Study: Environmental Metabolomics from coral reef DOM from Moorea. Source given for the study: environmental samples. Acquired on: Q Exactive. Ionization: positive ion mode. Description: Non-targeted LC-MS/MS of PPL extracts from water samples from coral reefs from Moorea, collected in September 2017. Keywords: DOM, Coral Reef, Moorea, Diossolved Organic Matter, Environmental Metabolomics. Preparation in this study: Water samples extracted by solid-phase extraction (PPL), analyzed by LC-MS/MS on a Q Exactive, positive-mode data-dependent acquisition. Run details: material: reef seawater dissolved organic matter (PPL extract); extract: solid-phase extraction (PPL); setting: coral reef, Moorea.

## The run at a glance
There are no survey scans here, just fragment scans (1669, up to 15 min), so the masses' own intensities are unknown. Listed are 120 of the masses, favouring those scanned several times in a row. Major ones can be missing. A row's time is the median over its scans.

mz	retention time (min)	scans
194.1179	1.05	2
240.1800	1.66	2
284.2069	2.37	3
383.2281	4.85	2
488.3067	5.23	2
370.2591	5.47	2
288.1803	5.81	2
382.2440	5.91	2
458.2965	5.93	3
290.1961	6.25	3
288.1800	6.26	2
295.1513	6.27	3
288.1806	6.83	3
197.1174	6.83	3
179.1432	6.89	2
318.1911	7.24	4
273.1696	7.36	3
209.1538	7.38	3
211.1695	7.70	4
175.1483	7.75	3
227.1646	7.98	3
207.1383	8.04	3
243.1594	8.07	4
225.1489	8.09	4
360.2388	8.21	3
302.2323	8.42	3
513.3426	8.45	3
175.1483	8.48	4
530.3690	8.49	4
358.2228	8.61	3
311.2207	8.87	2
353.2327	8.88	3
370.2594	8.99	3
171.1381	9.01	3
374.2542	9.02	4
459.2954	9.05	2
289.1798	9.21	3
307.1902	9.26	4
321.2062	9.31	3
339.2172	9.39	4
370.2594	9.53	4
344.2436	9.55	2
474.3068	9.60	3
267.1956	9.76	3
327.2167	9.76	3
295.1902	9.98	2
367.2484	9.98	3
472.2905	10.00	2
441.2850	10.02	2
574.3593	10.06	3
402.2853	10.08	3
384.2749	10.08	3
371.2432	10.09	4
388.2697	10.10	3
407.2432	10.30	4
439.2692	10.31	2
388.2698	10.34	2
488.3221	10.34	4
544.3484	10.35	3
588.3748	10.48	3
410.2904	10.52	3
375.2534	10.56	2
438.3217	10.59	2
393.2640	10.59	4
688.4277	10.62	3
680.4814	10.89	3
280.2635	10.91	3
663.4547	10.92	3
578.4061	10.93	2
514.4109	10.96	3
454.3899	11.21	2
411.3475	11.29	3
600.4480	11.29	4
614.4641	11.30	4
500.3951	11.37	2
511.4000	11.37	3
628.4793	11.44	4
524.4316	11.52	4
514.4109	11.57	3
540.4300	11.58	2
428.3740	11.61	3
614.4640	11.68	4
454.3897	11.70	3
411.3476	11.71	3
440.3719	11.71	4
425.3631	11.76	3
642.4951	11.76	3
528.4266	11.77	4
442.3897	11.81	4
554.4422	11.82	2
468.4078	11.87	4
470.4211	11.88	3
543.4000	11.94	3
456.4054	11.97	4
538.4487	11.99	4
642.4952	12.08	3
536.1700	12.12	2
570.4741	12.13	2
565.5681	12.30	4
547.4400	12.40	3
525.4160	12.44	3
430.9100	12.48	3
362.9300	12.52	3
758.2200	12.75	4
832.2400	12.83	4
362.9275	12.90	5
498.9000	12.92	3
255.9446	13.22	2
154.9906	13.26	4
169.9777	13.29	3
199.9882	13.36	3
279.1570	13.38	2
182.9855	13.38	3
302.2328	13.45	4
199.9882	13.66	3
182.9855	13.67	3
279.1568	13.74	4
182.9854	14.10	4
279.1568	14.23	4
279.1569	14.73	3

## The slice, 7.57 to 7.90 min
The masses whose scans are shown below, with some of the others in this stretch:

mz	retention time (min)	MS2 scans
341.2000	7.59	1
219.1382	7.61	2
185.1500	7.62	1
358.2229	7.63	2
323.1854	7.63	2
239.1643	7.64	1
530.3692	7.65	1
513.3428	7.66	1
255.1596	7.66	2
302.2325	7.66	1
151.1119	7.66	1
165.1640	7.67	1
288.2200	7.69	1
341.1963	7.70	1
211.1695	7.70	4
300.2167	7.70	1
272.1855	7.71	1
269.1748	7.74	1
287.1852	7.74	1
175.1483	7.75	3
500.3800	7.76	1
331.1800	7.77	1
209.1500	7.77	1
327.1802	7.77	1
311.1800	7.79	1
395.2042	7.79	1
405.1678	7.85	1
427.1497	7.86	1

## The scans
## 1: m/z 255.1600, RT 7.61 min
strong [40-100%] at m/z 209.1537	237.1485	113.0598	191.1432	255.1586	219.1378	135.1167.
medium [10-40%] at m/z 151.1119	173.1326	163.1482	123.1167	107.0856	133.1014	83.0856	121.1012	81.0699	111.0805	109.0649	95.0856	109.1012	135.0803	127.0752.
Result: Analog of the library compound (CC(C(=O)O)=C1CCC2(C)CCC(O)C(C)C2C1=O); mass difference -12.0000, -C. 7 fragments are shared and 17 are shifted. Formula C14H22O4, [M+H]+. Treat the relationship as a lead only.
Peak formulas, by exact mass: 255.1586 C14H23O4+ precursor; 237.1485 C14H21O3+ loss of H2O; 219.1378 C14H19O2+ loss of 2 H2O; 209.1537 C13H21O2+ loss of CH2O2; 191.1432 C13H19O+ loss of CH2O2 + H2O; 173.1326 C13H17+; 163.1482 C12H19+ loss of C2H4O4; 135.0803 C9H11O+ loss of C5H12O3; 133.1014 C10H13+ loss of C4H10O4; 113.0598 C6H9O2+ loss of C8H14O2; 111.0805 C7H11O+ loss of C7H12O3; 109.1012 C8H13+ loss of C6H10O4; 109.0649 C7H9O+ loss of C7H14O3; 107.0856 C8H11+ loss of C6H12O4; 95.0856 C7H11+ loss of C7H12O4; 83.0856 C6H11+ loss of C8H12O4; 81.0699 C6H9+ loss of C8H14O4

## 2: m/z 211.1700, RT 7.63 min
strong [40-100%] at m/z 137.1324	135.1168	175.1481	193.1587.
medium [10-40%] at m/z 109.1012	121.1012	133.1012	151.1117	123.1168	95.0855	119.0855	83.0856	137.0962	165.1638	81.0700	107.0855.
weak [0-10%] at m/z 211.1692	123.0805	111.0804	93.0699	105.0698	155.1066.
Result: The ion is C13H23O2+. Confidence 1.00.
Peak formulas, by exact mass: 211.1692 C13H23O2+ precursor; 193.1587 C13H21O+ loss of H2O; 175.1481 C13H19+ loss of 2 H2O; 165.1638 C12H21+ loss of CH2O2; 137.1324 C10H17+ loss of C3H6O2; 137.0962 C9H13O+ loss of C4H10O; 133.1012 C10H13+; 123.0805 C8H11O+ loss of C5H12O; 111.0804 C7H11O+ loss of C6H12O; 109.1012 C8H13+ loss of C5H10O2; 107.0855 C8H11+ loss of C5H12O2; 95.0855 C7H11+ loss of C6H12O2; 83.0856 C6H11+ loss of C7H12O2; 81.0700 C6H9+ loss of C7H14O2

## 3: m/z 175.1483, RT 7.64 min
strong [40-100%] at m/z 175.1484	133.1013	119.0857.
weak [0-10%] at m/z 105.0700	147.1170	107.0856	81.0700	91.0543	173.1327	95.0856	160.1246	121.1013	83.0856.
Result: The ion is C13H19+. Confidence 1.00.
Peak formulas, by exact mass: 175.1484 C13H19+ precursor; 147.1170 C11H15+ loss of C2H4; 133.1013 C10H13+ loss of C3H6; 119.0857 C9H11+ loss of C4H8; 107.0856 C8H11+ loss of C5H8; 105.0700 C8H9+ loss of C5H10; 81.0700 C6H9+ loss of C7H10

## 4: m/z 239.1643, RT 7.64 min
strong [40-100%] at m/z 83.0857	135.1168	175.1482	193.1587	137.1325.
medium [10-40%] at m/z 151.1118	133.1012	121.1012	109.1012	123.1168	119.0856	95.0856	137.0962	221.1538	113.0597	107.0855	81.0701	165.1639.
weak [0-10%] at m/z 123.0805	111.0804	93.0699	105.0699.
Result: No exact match. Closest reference: Brassylic acid, O=C(O)CCCCCCCCCCCC(=O)O ([M+H-H2O]+ 227.1642), shifted by +12.0000 (+C). 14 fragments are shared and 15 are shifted. That gives C14H23O3+. Treat the relationship as a lead only.
Peak formulas, by exact mass: 221.1538 C14H21O2+ loss of H2O; 193.1587 C13H21O+ loss of CH2O2; 175.1482 C13H19+ loss of CH2O2 + H2O; 137.1325 C10H17+ loss of C4H6O3; 137.0962 C9H13O+ loss of C5H10O2; 133.1012 C10H13+ loss of C4H10O3; 123.0805 C8H11O+ loss of C6H12O2; 119.0856 C9H11+ loss of C5H12O3; 113.0597 C6H9O2+ loss of C8H14O; 111.0804 C7H11O+ loss of C7H12O2; 109.1012 C8H13+ loss of C6H10O3; 107.0855 C8H11+ loss of C6H12O3; 105.0699 C8H9+ loss of C6H14O3; 95.0856 C7H11+ loss of C7H12O3; 93.0699 C7H9+ loss of C7H14O3; 83.0857 C6H11+ loss of C8H12O3; 81.0701 C6H9+ loss of C8H14O3

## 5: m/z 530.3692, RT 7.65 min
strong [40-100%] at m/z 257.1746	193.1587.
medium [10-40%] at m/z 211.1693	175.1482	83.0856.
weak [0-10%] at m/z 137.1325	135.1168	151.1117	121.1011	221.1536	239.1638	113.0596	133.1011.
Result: Ion formula probably C28H52NO8+. Confidence 0.77.
Peak formulas, by exact mass: 257.1746 C14H25O4+; 211.1693 C13H23O2+; 193.1587 C13H21O+; 175.1482 C13H19+; 137.1325 C10H17+; 83.0856 C6H11+

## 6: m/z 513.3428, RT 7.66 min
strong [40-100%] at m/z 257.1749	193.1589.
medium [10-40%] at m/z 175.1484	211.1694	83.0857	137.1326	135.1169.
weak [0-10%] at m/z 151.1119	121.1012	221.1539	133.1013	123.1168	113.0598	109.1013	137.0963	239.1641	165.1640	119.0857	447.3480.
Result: Ion formula probably C28H49O8+. Confidence 0.69.
Peak formulas, by exact mass: 257.1749 C14H25O4+; 221.1539 C14H21O2+; 211.1694 C13H23O2+; 193.1589 C13H21O+; 175.1484 C13H19+; 137.1326 C10H17+; 133.1013 C10H13+; 83.0857 C6H11+

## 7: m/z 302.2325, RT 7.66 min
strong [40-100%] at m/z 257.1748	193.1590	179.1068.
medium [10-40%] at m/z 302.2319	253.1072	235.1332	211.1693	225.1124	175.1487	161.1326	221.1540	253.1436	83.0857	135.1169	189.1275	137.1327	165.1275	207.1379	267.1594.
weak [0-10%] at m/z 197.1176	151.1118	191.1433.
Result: Ion formula probably C16H32NO4+. Another ion of the same compound would help confirm this. Confidence 0.72.
Peak formulas, by exact mass: 302.2319 C16H32NO4+ precursor; 257.1748 C14H25O4+ loss of C2H7N; 221.1540 C14H21O2+; 211.1693 C13H23O2+ loss of C3H9NO2; 207.1379 C13H19O2+; 193.1590 C13H21O+; 191.1433 C13H19O+; 189.1275 C13H17O+; 175.1487 C13H19+; 165.1275 C11H17O+; 161.1326 C12H17+; 137.1327 C10H17+ loss of C6H15NO4; 83.0857 C6H11+

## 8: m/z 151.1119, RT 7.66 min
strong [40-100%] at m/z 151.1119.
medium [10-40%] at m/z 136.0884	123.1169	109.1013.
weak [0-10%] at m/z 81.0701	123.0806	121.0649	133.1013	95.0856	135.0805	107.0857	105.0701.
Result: The ion is C10H15O+. Confidence 1.00.
Peak formulas, by exact mass: 136.0884 C9H12O+•; 135.0805 C9H11O+ loss of CH4; 133.1013 C10H13+ loss of H2O; 123.0806 C8H11O+ loss of C2H4; 121.0649 C8H9O+ loss of C2H6; 109.1013 C8H13+ loss of C2H2O; 95.0856 C7H11+ loss of C3H4O; 81.0701 C6H9+ loss of C4H6O

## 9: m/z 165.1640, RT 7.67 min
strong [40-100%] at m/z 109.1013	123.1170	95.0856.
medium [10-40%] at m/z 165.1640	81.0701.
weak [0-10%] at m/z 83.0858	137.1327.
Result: The ion is C12H21+. Confidence 1.00.
Peak formulas, by exact mass: 165.1640 C12H21+ precursor; 109.1013 C8H13+ loss of C4H8; 95.0856 C7H11+ loss of C5H10; 83.0858 C6H11+ loss of C6H10; 81.0701 C6H9+ loss of C6H12

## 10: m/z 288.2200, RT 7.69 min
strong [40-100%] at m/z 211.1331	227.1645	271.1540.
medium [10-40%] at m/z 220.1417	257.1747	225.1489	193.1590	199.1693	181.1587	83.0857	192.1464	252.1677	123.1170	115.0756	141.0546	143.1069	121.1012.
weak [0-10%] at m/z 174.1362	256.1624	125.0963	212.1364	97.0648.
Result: Small ions: 83.0857 C6H11+. No formula scored well. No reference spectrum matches.

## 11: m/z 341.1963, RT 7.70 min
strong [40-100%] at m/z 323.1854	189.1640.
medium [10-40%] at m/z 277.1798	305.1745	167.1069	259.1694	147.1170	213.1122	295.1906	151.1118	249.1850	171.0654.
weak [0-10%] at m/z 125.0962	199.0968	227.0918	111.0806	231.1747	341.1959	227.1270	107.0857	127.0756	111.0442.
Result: The ion is C18H29O6+. Confidence 0.96.
Peak formulas, by exact mass: 341.1959 C18H29O6+ precursor; 323.1854 C18H27O5+ loss of H2O; 305.1745 C18H25O4+ loss of 2 H2O; 295.1906 C17H27O4+ loss of CH2O2; 277.1798 C17H25O3+ loss of CH2O2 + H2O; 259.1694 C17H23O2+; 249.1850 C16H25O2+ loss of C2H4O4; 231.1747 C16H23O+ loss of C2H6O5; 227.0918 C11H15O5+ loss of C7H14O; 213.1122 C11H17O4+ loss of C7H12O2; 199.0968 C10H15O4+ loss of C8H14O2; 189.1640 C14H21+ loss of C4H8O6; 171.0654 C8H11O4+ loss of C10H18O2; 167.1069 C10H15O2+ loss of C8H14O4; 147.1170 C11H15+ loss of C7H14O6; 127.0756 C7H11O2+; 125.0962 C8H13O+; 111.0806 C7H11O+; 111.0442 C6H7O2+; 107.0857 C8H11+

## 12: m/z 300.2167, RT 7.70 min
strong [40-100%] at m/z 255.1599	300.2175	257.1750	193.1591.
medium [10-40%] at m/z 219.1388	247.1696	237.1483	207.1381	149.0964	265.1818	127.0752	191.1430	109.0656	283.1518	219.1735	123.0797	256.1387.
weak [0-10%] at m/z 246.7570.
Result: Ion formula probably C16H30NO4+. Confidence 0.70.
Peak formulas, by exact mass: 300.2175 C16H30NO4+ precursor; 257.1750 C14H25O4+ loss of C2H5N; 255.1599 C14H23O4+ loss of C2H7N; 247.1696 C16H23O2+ loss of 2 H2O + NH3; 237.1483 C14H21O3+; 219.1388 C14H19O2+; 207.1381 C13H19O2+; 193.1591 C13H21O+ loss of C3H9NO3; 191.1430 C13H19O+; 149.0964 C10H13O+; 127.0752 C7H11O2+ loss of C9H19NO2; 123.0797 C8H11O+ loss of C8H19NO3; 109.0656 C7H9O+ loss of C9H21NO3

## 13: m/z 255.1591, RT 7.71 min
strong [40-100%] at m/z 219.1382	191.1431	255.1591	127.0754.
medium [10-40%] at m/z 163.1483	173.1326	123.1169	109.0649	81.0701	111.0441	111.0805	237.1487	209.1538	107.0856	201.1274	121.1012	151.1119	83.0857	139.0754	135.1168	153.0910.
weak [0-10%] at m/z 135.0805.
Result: The ion is C14H23O4+. Confidence 1.00.
Peak formulas, by exact mass: 255.1591 C14H23O4+ precursor; 237.1487 C14H21O3+ loss of H2O; 219.1382 C14H19O2+ loss of 2 H2O; 209.1538 C13H21O2+ loss of CH2O2; 201.1274 C14H17O+ loss of 3 H2O; 191.1431 C13H19O+ loss of CH2O2 + H2O; 173.1326 C13H17+; 163.1483 C12H19+ loss of C2H4O4; 153.0910 C9H13O2+ loss of C5H10O2; 139.0754 C8H11O2+ loss of C6H12O2; 135.0805 C9H11O+ loss of C5H12O3; 127.0754 C7H11O2+ loss of C7H12O2; 111.0805 C7H11O+ loss of C7H12O3; 111.0441 C6H7O2+ loss of C8H16O2; 109.0649 C7H9O+ loss of C7H14O3; 107.0856 C8H11+ loss of C6H12O4; 83.0857 C6H11+ loss of C8H12O4; 81.0701 C6H9+ loss of C8H14O4

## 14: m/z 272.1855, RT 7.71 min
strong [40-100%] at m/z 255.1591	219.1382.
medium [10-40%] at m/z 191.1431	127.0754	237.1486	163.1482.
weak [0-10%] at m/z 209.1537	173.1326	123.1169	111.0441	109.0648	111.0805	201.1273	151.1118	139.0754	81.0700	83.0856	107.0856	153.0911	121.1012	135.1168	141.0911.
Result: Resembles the [M+NH4]+ spectrum of Isolactarorufin (CC1(C)CC2C(C1)C(C)(O)C13CC1(COC3=O)C2O, m/z 284.1856); the precursor differs by -C. 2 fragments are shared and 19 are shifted. Formula C14H22O4, [M+NH4]+. The scaffold is a hypothesis.
Peak formulas, by exact mass: 255.1591 C14H23O4+ loss of NH3; 237.1486 C14H21O3+ loss of H2O + NH3; 219.1382 C14H19O2+ loss of 2 H2O + NH3; 209.1537 C13H21O2+ loss of CH5NO2; 201.1273 C14H17O+; 191.1431 C13H19O+; 173.1326 C13H17+; 163.1482 C12H19+ loss of C2H7NO4; 109.0648 C7H9O+ loss of C7H17NO3; 107.0856 C8H11+ loss of C6H15NO4; 83.0856 C6H11+ loss of C8H15NO4; 81.0700 C6H9+ loss of C8H17NO4

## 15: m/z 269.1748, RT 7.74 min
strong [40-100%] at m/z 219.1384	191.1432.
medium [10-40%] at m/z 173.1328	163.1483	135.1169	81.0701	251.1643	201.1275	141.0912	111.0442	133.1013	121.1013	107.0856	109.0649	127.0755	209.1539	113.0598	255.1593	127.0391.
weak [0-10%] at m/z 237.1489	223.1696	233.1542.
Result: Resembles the [M+H]+ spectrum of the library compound (CC(C(=O)O)=C1CCC2(C)CCC(=O)C(C)C2C1=O, m/z 265.1434); the precursor differs by +H4. 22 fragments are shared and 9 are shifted. So [M+H]+ of C15H24O4. The link is tentative.
Peak formulas, by exact mass: 251.1643 C15H23O3+ loss of H2O; 237.1489 C14H21O3+ loss of CH4O; 233.1542 C15H21O2+ loss of 2 H2O; 223.1696 C14H23O2+ loss of CH2O2; 219.1384 C14H19O2+; 209.1539 C13H21O2+ loss of C2H4O2; 201.1275 C14H17O+; 191.1432 C13H19O+ loss of C2H6O3; 173.1328 C13H17+; 163.1483 C12H19+ loss of C3H6O4; 133.1013 C10H13+ loss of C5H12O4; 109.0649 C7H9O+ loss of C8H16O3; 107.0856 C8H11+ loss of C7H14O4; 81.0701 C6H9+ loss of C9H16O4

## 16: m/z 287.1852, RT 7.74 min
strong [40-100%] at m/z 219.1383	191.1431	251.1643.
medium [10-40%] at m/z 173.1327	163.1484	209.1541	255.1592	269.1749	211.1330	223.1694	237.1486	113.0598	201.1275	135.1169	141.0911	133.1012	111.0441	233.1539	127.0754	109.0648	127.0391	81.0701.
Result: C15H27O5+; most likely C15H26O5 as [M+H]+. No structure assigned. Confidence 0.96.
Peak formulas, by exact mass: 269.1749 C15H25O4+ loss of H2O; 255.1592 C14H23O4+ loss of CH4O; 251.1643 C15H23O3+ loss of 2 H2O; 237.1486 C14H21O3+; 233.1539 C15H21O2+ loss of 3 H2O; 223.1694 C14H23O2+ loss of CH2O2 + H2O; 219.1383 C14H19O2+; 211.1330 C12H19O3+ loss of C3H8O2; 209.1541 C13H21O2+ loss of C2H6O3; 201.1275 C14H17O+; 191.1431 C13H19O+; 173.1327 C13H17+; 163.1484 C12H19+ loss of C3H8O5; 141.0911 C8H13O2+ loss of C7H14O3; 133.1012 C10H13+; 127.0754 C7H11O2+ loss of C8H16O3; 127.0391 C6H7O3+ loss of C9H20O2; 113.0598 C6H9O2+ loss of C9H18O3; 111.0441 C6H7O2+ loss of C9H20O3; 109.0648 C7H9O+ loss of C8H18O4; 81.0701 C6H9+

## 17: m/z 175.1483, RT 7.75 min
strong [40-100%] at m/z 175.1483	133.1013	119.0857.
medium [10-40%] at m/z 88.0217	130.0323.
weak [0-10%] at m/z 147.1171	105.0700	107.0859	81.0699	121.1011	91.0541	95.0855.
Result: The ion is C13H19+. Confidence 1.00.
Peak formulas, by exact mass: 175.1483 C13H19+ precursor; 147.1171 C11H15+ loss of C2H4; 133.1013 C10H13+ loss of C3H6; 119.0857 C9H11+ loss of C4H8; 107.0859 C8H11+ loss of C5H8; 105.0700 C8H9+ loss of C5H10; 81.0699 C6H9+ loss of C7H10
Structure candidates for C13H20O [M+H-H2O]+, most likely first: 2,5,5-trimethyl-1,3,6,7-tetrahydronaphthalen-2-ol, CC1(O)CC=C2C(=CCCC2(C)C)C1, p=0.12; CC1=CC2=CC(O)CC(C)(C)C2CC1 (in silico), p=0.03; none of these, p=0.85

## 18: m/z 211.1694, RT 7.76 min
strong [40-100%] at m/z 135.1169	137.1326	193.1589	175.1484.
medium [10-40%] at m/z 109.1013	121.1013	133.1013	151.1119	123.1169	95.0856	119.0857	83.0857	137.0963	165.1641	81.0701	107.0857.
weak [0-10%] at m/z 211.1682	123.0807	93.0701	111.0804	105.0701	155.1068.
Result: The ion is C13H23O2+. Confidence 1.00.
Peak formulas, by exact mass: 211.1682 C13H23O2+ precursor; 193.1589 C13H21O+ loss of H2O; 175.1484 C13H19+ loss of 2 H2O; 165.1641 C12H21+ loss of CH2O2; 137.1326 C10H17+ loss of C3H6O2; 137.0963 C9H13O+ loss of C4H10O; 133.1013 C10H13+; 123.0807 C8H11O+ loss of C5H12O; 109.1013 C8H13+ loss of C5H10O2; 107.0857 C8H11+ loss of C5H12O2; 95.0856 C7H11+ loss of C6H12O2; 83.0857 C6H11+ loss of C7H12O2; 81.0701 C6H9+ loss of C7H14O2

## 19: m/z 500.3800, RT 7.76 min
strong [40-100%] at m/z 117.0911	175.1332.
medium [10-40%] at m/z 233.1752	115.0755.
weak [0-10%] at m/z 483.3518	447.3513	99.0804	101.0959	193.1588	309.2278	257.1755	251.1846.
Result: Likely PPG (8), CC(O)COC(C)COC(C)COC(C)COC(C)COC(C)COC(C)COC(C)CO (C24H50O9, [M+NH4]+). Confidence 0.77. Likely class: Organooxygen compounds.
Peak formulas, by exact mass: 483.3518 C24H51O9+ loss of NH3; 233.1752 C12H25O4+; 175.1332 C9H19O3+; 117.0911 C6H13O2+; 115.0755 C6H11O2+
Structure candidates for C24H50O9 [M+NH4]+, most likely first: PPG (8), CC(O)COC(C)COC(C)COC(C)COC(C)COC(C)COC(C)COC(C)CO, p=0.77; OCCCOCCCOCCCOCCCOCCCOCCCOCCCOCCCO, p=0.05; CC(O)COC(C)COC(C)COC(C)COCC(C)OCC(C)OCC(C)OCC(C)O, p=0.04; none of these, p=0.14

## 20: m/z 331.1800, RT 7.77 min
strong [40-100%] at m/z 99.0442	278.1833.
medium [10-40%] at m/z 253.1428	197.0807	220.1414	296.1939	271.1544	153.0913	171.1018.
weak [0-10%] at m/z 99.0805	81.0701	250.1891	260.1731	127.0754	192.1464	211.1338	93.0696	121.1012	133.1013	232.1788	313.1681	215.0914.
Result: Small ions: 171.1018 C9H15O3+, 99.0805 C6H11O+, 99.0442 C5H7O2+, 81.0701 C6H9+. No formula scored well. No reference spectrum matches.

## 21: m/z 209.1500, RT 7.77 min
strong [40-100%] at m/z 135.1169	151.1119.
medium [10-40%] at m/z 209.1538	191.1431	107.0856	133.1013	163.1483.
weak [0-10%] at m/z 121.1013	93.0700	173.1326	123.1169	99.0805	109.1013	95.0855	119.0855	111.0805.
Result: No formula scored well. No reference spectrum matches.

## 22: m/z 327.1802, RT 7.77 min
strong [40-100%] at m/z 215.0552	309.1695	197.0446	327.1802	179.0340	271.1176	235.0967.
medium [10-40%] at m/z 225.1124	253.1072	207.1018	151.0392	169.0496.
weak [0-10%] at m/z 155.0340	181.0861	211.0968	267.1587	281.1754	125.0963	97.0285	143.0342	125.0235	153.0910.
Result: The ion is C17H27O6+. Confidence 1.00.
Peak formulas, by exact mass: 327.1802 C17H27O6+ precursor; 309.1695 C17H25O5+ loss of H2O; 281.1754 C16H25O4+ loss of CH2O2; 271.1176 C13H19O6+ loss of C4H8; 267.1587 C15H23O4+ loss of C2H4O2; 253.1072 C13H17O5+ loss of C4H10O; 225.1124 C12H17O4+ loss of C5H10O2; 215.0552 C9H11O6+ loss of C8H16; 211.0968 C11H15O4+ loss of C6H12O2; 207.1018 C12H15O3+ loss of C5H12O3; 197.0446 C9H9O5+ loss of C8H18O; 181.0861 C10H13O3+ loss of C7H14O3; 179.0340 C9H7O4+; 169.0496 C8H9O4+ loss of C9H18O2; 155.0340 C7H7O4+ loss of C10H20O2; 151.0392 C8H7O3+ loss of C9H20O3

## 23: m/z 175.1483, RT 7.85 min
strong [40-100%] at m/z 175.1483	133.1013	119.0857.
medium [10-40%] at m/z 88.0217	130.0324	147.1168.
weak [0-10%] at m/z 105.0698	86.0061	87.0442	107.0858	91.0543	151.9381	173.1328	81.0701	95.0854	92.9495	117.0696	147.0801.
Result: The ion is C13H19+. Confidence 1.00.
Peak formulas, by exact mass: 175.1483 C13H19+ precursor; 147.1168 C11H15+ loss of C2H4; 133.1013 C10H13+ loss of C3H6; 119.0857 C9H11+ loss of C4H8; 105.0698 C8H9+ loss of C5H10
Structure candidates for C13H20O [M+H-H2O]+, most likely first: 2,5,5-trimethyl-1,3,6,7-tetrahydronaphthalen-2-ol, CC1(O)CC=C2C(=CCCC2(C)C)C1, p=0.12; CC1=CC2=CC(O)CC(C)(C)C2CC1 (in silico), p=0.03; none of these, p=0.85

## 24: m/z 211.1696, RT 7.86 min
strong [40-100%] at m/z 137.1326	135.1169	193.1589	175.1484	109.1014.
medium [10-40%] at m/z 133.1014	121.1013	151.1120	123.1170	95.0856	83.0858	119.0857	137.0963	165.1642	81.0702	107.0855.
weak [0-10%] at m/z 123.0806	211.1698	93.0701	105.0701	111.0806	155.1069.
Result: The ion is C13H23O2+. Confidence 1.00.
Peak formulas, by exact mass: 211.1698 C13H23O2+ precursor; 193.1589 C13H21O+ loss of H2O; 175.1484 C13H19+ loss of 2 H2O; 165.1642 C12H21+ loss of CH2O2; 137.1326 C10H17+ loss of C3H6O2; 137.0963 C9H13O+ loss of C4H10O; 133.1014 C10H13+; 123.0806 C8H11O+ loss of C5H12O; 111.0806 C7H11O+ loss of C6H12O; 109.1014 C8H13+ loss of C5H10O2; 107.0855 C8H11+ loss of C5H12O2; 105.0701 C8H9+; 95.0856 C7H11+ loss of C6H12O2; 93.0701 C7H9+ loss of C6H14O2; 83.0858 C6H11+ loss of C7H12O2; 81.0702 C6H9+ loss of C7H14O2

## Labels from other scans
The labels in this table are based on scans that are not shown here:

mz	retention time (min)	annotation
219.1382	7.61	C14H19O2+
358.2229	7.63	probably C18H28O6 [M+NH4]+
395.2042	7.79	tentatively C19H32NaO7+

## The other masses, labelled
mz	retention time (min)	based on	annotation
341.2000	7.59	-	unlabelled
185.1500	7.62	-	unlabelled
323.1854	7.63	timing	probably [M+H-H2O]+ of the molecule that gives 358.2229 (C18H28O6)
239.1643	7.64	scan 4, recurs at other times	C14H23O3+ (perhaps background, or a peak's tail)
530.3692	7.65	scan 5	tentatively C28H52NO8+
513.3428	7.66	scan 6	tentatively C28H49O8+
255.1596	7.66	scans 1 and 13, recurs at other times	probably C14H22O4 [M+H]+ (perhaps background, or a peak's tail)
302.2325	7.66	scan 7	tentatively C16H32NO4+
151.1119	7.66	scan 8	C10H15O+
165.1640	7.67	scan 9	C12H21+
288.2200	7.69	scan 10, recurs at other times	unlabelled (perhaps background, or a peak's tail)
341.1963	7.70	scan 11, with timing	probably [M+H]+ of the molecule that gives 358.2229 (C18H28O6)
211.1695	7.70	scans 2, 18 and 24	C13H23O2+
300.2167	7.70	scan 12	tentatively C16H30NO4+
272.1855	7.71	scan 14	probably C14H22O4 [M+NH4]+
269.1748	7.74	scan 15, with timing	probably [M+H-H2O]+ of the molecule that gives 287.1852 (C15H26O5)
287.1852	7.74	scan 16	probably C15H26O5 [M+H]+
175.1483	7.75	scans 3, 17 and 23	C13H19+
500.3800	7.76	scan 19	likely PPG (8), C24H50O9 [M+NH4]+, usually a lab contaminant
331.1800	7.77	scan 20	unlabelled
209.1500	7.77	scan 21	unlabelled
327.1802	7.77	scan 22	C17H27O6+
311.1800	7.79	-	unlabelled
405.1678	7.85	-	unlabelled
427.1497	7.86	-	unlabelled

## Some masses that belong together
- At 7.63 min, 3 masses probably come from one molecule, C18H28O6: 358.2229 [M+NH4]+, 341.1963 [M+H]+ and 323.1854 [M+H-H2O]+.
- At 7.74 min, 2 masses probably come from one molecule, C15H26O5: 287.1852 [M+H]+ and 269.1748 [M+H-H2O]+.